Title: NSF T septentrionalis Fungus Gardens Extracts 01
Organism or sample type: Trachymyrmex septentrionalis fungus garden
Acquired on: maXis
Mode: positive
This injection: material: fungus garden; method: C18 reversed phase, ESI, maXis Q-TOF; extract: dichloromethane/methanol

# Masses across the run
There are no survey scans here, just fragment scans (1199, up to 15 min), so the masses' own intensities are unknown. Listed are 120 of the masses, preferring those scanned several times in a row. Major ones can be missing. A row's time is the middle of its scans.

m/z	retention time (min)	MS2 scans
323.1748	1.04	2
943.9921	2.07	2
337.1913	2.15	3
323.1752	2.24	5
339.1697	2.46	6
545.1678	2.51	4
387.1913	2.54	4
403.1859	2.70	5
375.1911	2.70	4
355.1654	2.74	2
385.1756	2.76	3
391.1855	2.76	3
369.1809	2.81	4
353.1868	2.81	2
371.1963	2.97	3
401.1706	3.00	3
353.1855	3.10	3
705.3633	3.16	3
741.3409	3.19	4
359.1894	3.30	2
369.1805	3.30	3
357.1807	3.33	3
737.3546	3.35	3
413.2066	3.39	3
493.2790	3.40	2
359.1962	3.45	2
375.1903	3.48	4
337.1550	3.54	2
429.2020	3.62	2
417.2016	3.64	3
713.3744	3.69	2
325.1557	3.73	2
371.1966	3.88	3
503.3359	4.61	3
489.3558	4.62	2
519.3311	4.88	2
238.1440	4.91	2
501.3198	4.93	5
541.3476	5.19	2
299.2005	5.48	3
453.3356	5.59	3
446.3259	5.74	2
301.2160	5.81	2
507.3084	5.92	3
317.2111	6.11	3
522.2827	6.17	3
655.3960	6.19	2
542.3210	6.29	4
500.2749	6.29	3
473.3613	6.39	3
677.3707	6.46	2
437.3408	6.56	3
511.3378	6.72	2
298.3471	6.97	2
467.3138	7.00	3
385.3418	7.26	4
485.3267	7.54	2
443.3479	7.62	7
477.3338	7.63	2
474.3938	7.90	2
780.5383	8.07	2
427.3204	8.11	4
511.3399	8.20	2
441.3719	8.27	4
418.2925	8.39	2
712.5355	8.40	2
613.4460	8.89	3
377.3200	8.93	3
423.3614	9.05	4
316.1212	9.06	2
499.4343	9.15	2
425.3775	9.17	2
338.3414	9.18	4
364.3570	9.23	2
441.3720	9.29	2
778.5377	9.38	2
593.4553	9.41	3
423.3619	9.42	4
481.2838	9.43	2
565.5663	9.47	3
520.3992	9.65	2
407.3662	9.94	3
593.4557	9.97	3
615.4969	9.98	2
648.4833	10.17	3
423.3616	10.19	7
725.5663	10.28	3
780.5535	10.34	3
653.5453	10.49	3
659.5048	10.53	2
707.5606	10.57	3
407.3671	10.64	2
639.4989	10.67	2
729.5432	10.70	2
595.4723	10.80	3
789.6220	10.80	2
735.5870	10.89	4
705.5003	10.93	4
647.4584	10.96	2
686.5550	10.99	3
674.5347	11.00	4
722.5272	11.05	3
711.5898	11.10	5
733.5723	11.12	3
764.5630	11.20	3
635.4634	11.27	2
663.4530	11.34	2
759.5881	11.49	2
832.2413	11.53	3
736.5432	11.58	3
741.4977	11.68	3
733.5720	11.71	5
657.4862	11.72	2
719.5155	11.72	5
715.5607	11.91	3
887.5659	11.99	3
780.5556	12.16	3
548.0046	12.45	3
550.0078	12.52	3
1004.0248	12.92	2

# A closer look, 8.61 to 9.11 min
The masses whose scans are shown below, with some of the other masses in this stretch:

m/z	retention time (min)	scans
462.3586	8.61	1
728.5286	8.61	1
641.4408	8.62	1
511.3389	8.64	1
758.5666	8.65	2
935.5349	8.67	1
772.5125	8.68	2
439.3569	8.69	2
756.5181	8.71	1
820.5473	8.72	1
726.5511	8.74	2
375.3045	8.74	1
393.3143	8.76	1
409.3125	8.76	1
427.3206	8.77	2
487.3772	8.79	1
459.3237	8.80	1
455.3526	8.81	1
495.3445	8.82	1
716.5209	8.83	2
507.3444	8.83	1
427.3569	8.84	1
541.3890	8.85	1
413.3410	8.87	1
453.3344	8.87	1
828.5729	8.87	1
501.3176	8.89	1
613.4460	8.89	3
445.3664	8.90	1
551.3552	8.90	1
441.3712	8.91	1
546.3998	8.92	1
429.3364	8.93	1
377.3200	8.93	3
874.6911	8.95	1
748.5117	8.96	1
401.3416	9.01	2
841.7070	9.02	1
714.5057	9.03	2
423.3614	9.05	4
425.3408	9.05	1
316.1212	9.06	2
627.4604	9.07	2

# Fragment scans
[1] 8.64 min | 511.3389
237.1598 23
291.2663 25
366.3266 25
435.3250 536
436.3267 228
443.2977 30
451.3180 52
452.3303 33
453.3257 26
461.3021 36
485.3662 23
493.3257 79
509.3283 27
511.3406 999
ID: Best ion formula, uncertain: C30H48NaO5+. Confidence 0.81.
Annotated peaks:
- m/z 511.3406 C30H48NaO5+ (precursor)
- m/z 451.3180 C28H44NaO3+ (loss of C2H4O2)
- m/z 291.2663 C18H36NaO+

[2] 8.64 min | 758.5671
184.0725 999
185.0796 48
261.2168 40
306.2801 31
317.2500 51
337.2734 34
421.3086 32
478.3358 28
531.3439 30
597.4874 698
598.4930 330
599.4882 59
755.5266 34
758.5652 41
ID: Level 3: PC 34:2 | C42H80NO8P | [M+H]+.
Annotated peaks:
- m/z 758.5652 C42H81NO8P+ (precursor)
- m/z 184.0725 C5H15NO4P+

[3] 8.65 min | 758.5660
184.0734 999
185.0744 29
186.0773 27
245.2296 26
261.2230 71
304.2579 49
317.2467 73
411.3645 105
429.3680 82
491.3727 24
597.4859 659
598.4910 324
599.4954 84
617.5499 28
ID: phosphatidylcholine; PC 34:2; C42H80NO8P; [M+H]+.
Annotated peaks:
- m/z 317.2467 C21H33O2+
- m/z 184.0734 C5H15NO4P+

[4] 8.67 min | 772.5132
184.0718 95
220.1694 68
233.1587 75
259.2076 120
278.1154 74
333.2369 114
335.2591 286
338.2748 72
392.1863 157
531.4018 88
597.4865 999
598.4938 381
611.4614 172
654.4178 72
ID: Best ion formula, uncertain: C41H75NO10P+. Confidence 0.64. Likely class: Glycerophospholipids.
Annotated peaks:
- m/z 611.4614 C32H68O8P+
- m/z 598.4938 C35H69NO4P+
- m/z 531.4018 C33H55O5+
- m/z 392.1863 C24H26NO4+
- m/z 335.2591 C21H35O3+
- m/z 278.1154 C11H21NO5P+
- m/z 220.1694 C14H22NO+

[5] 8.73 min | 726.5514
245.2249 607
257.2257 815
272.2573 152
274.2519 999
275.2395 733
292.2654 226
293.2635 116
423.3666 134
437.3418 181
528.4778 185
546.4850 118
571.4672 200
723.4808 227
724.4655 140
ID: Composition C41H76NO9+; not identified further. This scan alone may not settle the call.

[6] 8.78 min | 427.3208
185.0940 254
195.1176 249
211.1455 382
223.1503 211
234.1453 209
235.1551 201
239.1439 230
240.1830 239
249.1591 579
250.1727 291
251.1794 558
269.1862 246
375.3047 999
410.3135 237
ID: Best ion formula, uncertain: C28H43O3+. Some main peaks are unassigned, so the spectrum may be mixed.

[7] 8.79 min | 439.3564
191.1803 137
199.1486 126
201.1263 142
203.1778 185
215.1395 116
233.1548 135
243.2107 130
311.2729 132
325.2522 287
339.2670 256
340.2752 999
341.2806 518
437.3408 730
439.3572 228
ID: Composition C30H47O2+; not identified further. Confidence 0.96.
Annotated peaks:
- m/z 439.3572 C30H47O2+ (precursor)
- m/z 340.2752 C24H36O+•
- m/z 339.2670 C24H35O+
- m/z 325.2522 C23H33O+
- m/z 311.2729 C23H35+
- m/z 243.2107 C18H27+
- m/z 201.1263 C14H17O+
- m/z 199.1486 C15H19+

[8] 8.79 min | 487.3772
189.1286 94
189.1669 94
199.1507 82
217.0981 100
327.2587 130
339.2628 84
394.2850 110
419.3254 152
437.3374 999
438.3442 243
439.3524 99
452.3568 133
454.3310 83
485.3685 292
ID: Best ion formula, uncertain: C31H51O4+.

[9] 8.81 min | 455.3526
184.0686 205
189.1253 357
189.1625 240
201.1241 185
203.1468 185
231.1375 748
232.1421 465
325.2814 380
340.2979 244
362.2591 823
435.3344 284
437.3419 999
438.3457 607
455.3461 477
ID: Best ion formula, uncertain: C30H47O3+. Some main peaks are unassigned, so the spectrum may be mixed.

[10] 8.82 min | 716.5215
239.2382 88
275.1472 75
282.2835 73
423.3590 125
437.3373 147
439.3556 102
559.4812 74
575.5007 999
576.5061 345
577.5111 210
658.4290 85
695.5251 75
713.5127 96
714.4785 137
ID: Composition C39H75NO8P+; not identified further. Confidence 0.99. Likely class: Glycerophospholipids.
Annotated peaks:
- m/z 575.5007 C37H67O4+
- m/z 439.3556 C23H52O5P+
- m/z 437.3373 C23H50O5P+
- m/z 423.3590 C23H52O4P+

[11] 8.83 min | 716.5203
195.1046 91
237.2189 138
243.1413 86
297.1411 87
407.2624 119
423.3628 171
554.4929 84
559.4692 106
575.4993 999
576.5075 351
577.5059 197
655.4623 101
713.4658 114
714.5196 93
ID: [M+H]+ of PE 34:2, C39H74NO8P (rule-based lipid annotation).
Annotated peaks:
- m/z 559.4692 C36H63O4+
- m/z 554.4929 C37H64NO2+

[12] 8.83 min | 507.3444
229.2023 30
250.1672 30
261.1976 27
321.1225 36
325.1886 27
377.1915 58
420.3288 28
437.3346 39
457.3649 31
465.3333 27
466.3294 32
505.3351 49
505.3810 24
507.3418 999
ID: Best ion formula, uncertain: C31H48NaO4+. Another ion of the same compound would help confirm this.

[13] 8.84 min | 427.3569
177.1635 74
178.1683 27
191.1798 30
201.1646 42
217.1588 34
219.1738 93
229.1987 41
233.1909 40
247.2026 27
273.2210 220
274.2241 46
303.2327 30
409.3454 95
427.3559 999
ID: Composition C29H47O2+; not identified further. Confidence 1.00.
Annotated peaks:
- m/z 427.3559 C29H47O2+ (precursor)
- m/z 409.3454 C29H45O+ (loss of H2O)
- m/z 303.2327 C20H31O2+
- m/z 273.2210 C19H29O+
- m/z 233.1909 C16H25O+
- m/z 219.1738 C15H23O+
- m/z 217.1588 C15H21O+
- m/z 191.1798 C14H23+
- m/z 177.1635 C13H21+

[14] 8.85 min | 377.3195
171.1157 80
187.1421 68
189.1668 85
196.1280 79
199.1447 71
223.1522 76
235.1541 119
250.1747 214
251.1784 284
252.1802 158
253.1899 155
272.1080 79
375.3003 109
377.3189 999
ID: Best ion formula, uncertain: C28H41+.

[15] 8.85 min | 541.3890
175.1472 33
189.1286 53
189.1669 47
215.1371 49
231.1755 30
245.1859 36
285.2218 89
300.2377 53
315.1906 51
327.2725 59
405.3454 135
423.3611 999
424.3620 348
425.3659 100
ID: C34H53O5+; most likely C34H52O5 as [M+H]+. No structure assigned. Confidence 0.78. Likely class: Prenol lipids.
Annotated peaks:
- m/z 423.3611 C30H47O+
- m/z 285.2218 C20H29O+

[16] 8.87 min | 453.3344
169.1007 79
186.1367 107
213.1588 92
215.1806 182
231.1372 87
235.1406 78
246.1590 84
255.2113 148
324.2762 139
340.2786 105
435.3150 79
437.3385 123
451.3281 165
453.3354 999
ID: Best ion formula, uncertain: C30H45O3+. This scan alone may not settle the call.

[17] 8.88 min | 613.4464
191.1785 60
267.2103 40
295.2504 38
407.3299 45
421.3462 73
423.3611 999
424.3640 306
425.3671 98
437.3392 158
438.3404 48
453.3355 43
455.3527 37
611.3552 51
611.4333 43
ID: Best ion formula, uncertain: C38H61O6+. Confidence 0.80.
Possible structures for C38H60O6 [M+H]+ (probability):
- CCOC(=O)CC(=O)CC1OC2C3C4CCC5C6(C)CCC(OC(C)=O)C(C)(C)C6CCC5(C)C4(C)CCC13CCC2(C)C (13%)
- CCCC(=O)OC1CC2(C)C(CCC3(C)C2CC=C2C4CC(C)(C)CCC4(C(=O)O)CCC23C)C(C)(C)C1OC(=O)CCC (9%)
- CC1(C)CCC2(C(=O)O)CCC3(C)C(=CCC4C5(C)CCC(OC(=O)CCCCCCC(=O)O)C(C)(C)C5CCC43C)C2C1 (5%)
- COC(=O)CCCCC(=O)OC1CCC2(C)C(CCC3(C)C2CC=C2C4CC(C)(C)CCC4(C(=O)OC)CCC23C)C1(C)C (4%)
- something else (69%)
Annotated peaks:
- m/z 453.3355 C30H45O3+
- m/z 437.3392 C30H45O2+
- m/z 423.3611 C30H47O+
- m/z 421.3462 C30H45O+
- m/z 407.3299 C29H43O+
- m/z 191.1785 C14H23+

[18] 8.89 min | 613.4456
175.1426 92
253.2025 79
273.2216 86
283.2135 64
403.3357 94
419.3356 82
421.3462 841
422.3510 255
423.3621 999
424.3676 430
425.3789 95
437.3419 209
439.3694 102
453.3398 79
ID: Best ion formula, uncertain: C38H61O6+. Confidence 0.57.
Possible structures for C38H60O6 [M+H]+ (probability):
- CCC(C)(CC(=O)O)CC(=O)OC1CCC2(C)C(CCC3(C)C2CC=C2C4CC(C)(C)CCC4(C(=O)O)CCC23C)C1(C)C (9%)
- CCCC(=O)OC1CC2(C)C(CCC3(C)C2CC=C2C4CC(C)(C)CCC4(C(=O)O)CCC23C)C(C)(C)C1OC(=O)CCC (3%)
- CC=C(C)C(=O)OC1C(OC(C)=O)C(C)(C)CC2C3=CCC4C5(C)CCC(C)C(C)(C)C5CCC4(C)C3(C)CC(O)C21CO (3%)
- CC1(C)CCC2(C(=O)O)CCC3(C)C(=CCC4C5(C)CCC(OC(=O)CCCCCCC(=O)O)C(C)(C)C5CCC43C)C2C1 (3%)
- something else (82%)
Annotated peaks:
- m/z 437.3419 C30H45O2+
- m/z 425.3789 C30H49O+
- m/z 423.3621 C30H47O+
- m/z 421.3462 C30H45O+
- m/z 419.3356 C23H47O6+
- m/z 403.3357 C30H43+
- m/z 273.2216 C19H29O+

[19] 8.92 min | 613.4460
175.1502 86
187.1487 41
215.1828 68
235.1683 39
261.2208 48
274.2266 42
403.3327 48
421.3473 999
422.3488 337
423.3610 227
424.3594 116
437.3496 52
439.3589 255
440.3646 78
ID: C38H61O6+; most likely C38H60O6 as [M+H]+. No structure assigned. Confidence 0.78. Likely class: Prenol lipids.
Possible structures for C38H60O6 [M+H]+ (probability):
- CCC(C)(CC(=O)O)CC(=O)OC1CCC2(C)C(CCC3(C)C2CC=C2C4CC(C)(C)CCC4(C(=O)O)CCC23C)C1(C)C (20%)
- CC1(C)CCC2(C(=O)O)CCC3(C)C(=CCC4C5(C)CCC(OC(=O)CCCCCCC(=O)O)C(C)(C)C5CCC43C)C2C1 (5%)
- COC(=O)CCCCC(=O)OC1CCC2(C)C(CCC3(C)C2CC=C2C4CC(C)(C)CCC4(C(=O)OC)CCC23C)C1(C)C (5%)
- CC(=O)OC1CCC2(C)C(CCC3(C)C2CC=C2C4C(C)C(C)CCC4(C(=O)OCOC(=O)C(C)(C)C)CCC23C)C1(C)C (4%)
- C=C(C)C1CCC2(C(=O)O)CCC3(C)C(CCC4C5(C)CCC(OC(=O)CC(C)(C)CC(=O)OC)C(C)(C)C5CCC43C)C12 (4%)
- something else (62%)
Annotated peaks:
- m/z 423.3610 C30H47O+
- m/z 421.3473 C30H45O+
- m/z 261.2208 C18H29O+
- m/z 187.1487 C14H19+

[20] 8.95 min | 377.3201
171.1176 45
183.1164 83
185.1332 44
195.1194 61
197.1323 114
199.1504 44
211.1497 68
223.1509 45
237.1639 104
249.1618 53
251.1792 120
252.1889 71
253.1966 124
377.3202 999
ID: Best ion formula, uncertain: C28H41+. This scan alone may not settle the call.

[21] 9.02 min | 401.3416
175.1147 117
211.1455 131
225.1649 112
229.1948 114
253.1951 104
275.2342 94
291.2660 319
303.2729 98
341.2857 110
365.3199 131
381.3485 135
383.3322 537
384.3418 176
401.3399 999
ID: C27H45O2+; most likely C27H44O2 as [M+H]+. No structure assigned.

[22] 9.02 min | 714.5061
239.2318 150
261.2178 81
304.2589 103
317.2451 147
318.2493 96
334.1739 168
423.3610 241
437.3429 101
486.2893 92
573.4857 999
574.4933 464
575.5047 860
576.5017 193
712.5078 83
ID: Lipid: PE 34:3 (C39H72NO8P, [M+H]+).
Annotated peaks:
- m/z 575.5047 C37H67O4+
- m/z 574.4933 C33H69NO4P+
- m/z 573.4857 C37H65O4+
- m/z 423.3610 C23H52O4P+

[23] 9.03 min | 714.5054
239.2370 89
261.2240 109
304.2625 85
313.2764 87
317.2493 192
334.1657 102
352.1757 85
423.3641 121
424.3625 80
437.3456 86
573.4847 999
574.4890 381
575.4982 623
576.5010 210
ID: PE 34:3, C39H72NO8P, [M+H]+; phosphatidylethanolamine by its class-specific fragments.
Annotated peaks:
- m/z 573.4847 C37H65O4+
- m/z 334.1657 C18H24NO5+
- m/z 304.2625 C20H34NO+
- m/z 239.2370 C16H31O+

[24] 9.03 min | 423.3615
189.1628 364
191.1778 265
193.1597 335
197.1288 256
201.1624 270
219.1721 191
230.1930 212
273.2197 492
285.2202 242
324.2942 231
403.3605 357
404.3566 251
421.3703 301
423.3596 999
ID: Best ion formula, uncertain: C30H47O+. Some main peaks are unassigned, so the spectrum may be mixed.

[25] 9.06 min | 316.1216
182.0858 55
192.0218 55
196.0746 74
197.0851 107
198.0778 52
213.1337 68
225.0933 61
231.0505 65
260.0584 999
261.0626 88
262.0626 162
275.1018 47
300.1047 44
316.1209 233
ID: Likely Bumetrizole, Cc1cc(-n2nc3ccc(Cl)cc3n2)c(O)c(C(C)(C)C)c1 (C17H18ClN3O, [M+H]+). Confidence 0.87. Likely class: Azoles.
Possible structures for C17H18ClN3O [M+H]+ (probability):
- Bumetrizole, Cc1cc(-n2nc3ccc(Cl)cc3n2)c(O)c(C(C)(C)C)c1 (87%)
- something else (13%)
Annotated peaks:
- m/z 316.1209 C17H19ClN3O+ (precursor)
- m/z 260.0584 C13H11ClN3O+ (*c1cc(C)cc(-n2nc3ccc(Cl)cc3n2)c1O)
- m/z 196.0746 C13H10NO+
- m/z 192.0218 C10H7ClNO+

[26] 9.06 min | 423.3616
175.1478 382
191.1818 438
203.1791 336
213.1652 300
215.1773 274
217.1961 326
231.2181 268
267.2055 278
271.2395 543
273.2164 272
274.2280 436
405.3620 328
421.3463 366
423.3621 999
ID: Best ion formula, uncertain: C30H47O+. This scan alone may not settle the call. Some main peaks are unassigned, so the spectrum may be mixed.

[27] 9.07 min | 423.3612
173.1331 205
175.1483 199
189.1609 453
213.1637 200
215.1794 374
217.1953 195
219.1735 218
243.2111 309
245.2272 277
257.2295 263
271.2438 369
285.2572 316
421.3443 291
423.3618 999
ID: Best ion formula, uncertain: C30H47O+.

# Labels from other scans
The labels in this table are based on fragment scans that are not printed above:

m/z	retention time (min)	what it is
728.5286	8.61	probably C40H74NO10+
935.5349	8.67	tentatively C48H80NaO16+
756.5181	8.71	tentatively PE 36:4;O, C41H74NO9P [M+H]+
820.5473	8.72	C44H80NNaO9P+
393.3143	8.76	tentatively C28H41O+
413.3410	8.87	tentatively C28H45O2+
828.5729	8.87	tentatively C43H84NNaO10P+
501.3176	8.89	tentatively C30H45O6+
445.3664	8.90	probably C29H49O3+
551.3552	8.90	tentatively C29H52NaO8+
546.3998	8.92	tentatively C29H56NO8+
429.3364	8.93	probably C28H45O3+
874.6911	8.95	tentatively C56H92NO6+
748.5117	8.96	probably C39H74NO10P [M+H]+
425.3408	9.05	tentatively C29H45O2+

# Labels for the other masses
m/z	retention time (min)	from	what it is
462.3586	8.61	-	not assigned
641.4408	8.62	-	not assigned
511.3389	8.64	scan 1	tentatively C30H48NaO5+
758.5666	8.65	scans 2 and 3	PC 34:2, C42H80NO8P [M+H]+
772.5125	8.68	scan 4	tentatively C41H75NO10P+
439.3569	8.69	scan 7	C30H47O2+
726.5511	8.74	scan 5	probably C41H76NO9+
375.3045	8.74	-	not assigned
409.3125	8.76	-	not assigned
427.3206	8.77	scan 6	tentatively C28H43O3+ (the spectrum may be mixed)
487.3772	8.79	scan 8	tentatively C31H51O4+
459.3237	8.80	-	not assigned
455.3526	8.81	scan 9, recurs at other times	tentatively C30H47O3+ (the spectrum may be mixed) (perhaps background, or a peak's tail)
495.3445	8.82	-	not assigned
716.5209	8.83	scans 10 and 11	PE 34:2, C39H74NO8P [M+H]+
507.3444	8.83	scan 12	tentatively C31H48NaO4+
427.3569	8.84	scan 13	C29H47O2+
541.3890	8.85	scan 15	probably C34H52O5 [M+H]+
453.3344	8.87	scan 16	tentatively C30H45O3+
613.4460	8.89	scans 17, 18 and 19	probably C38H60O6 [M+H]+
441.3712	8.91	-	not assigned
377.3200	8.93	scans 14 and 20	tentatively C28H41+
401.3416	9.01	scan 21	probably C27H44O2 [M+H]+
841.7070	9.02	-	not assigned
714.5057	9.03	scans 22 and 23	PE 34:3, C39H72NO8P [M+H]+
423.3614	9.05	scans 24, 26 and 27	tentatively C30H47O+ (the spectrum may be mixed)
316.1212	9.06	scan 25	likely Bumetrizole, C17H18ClN3O [M+H]+, usually a lab contaminant
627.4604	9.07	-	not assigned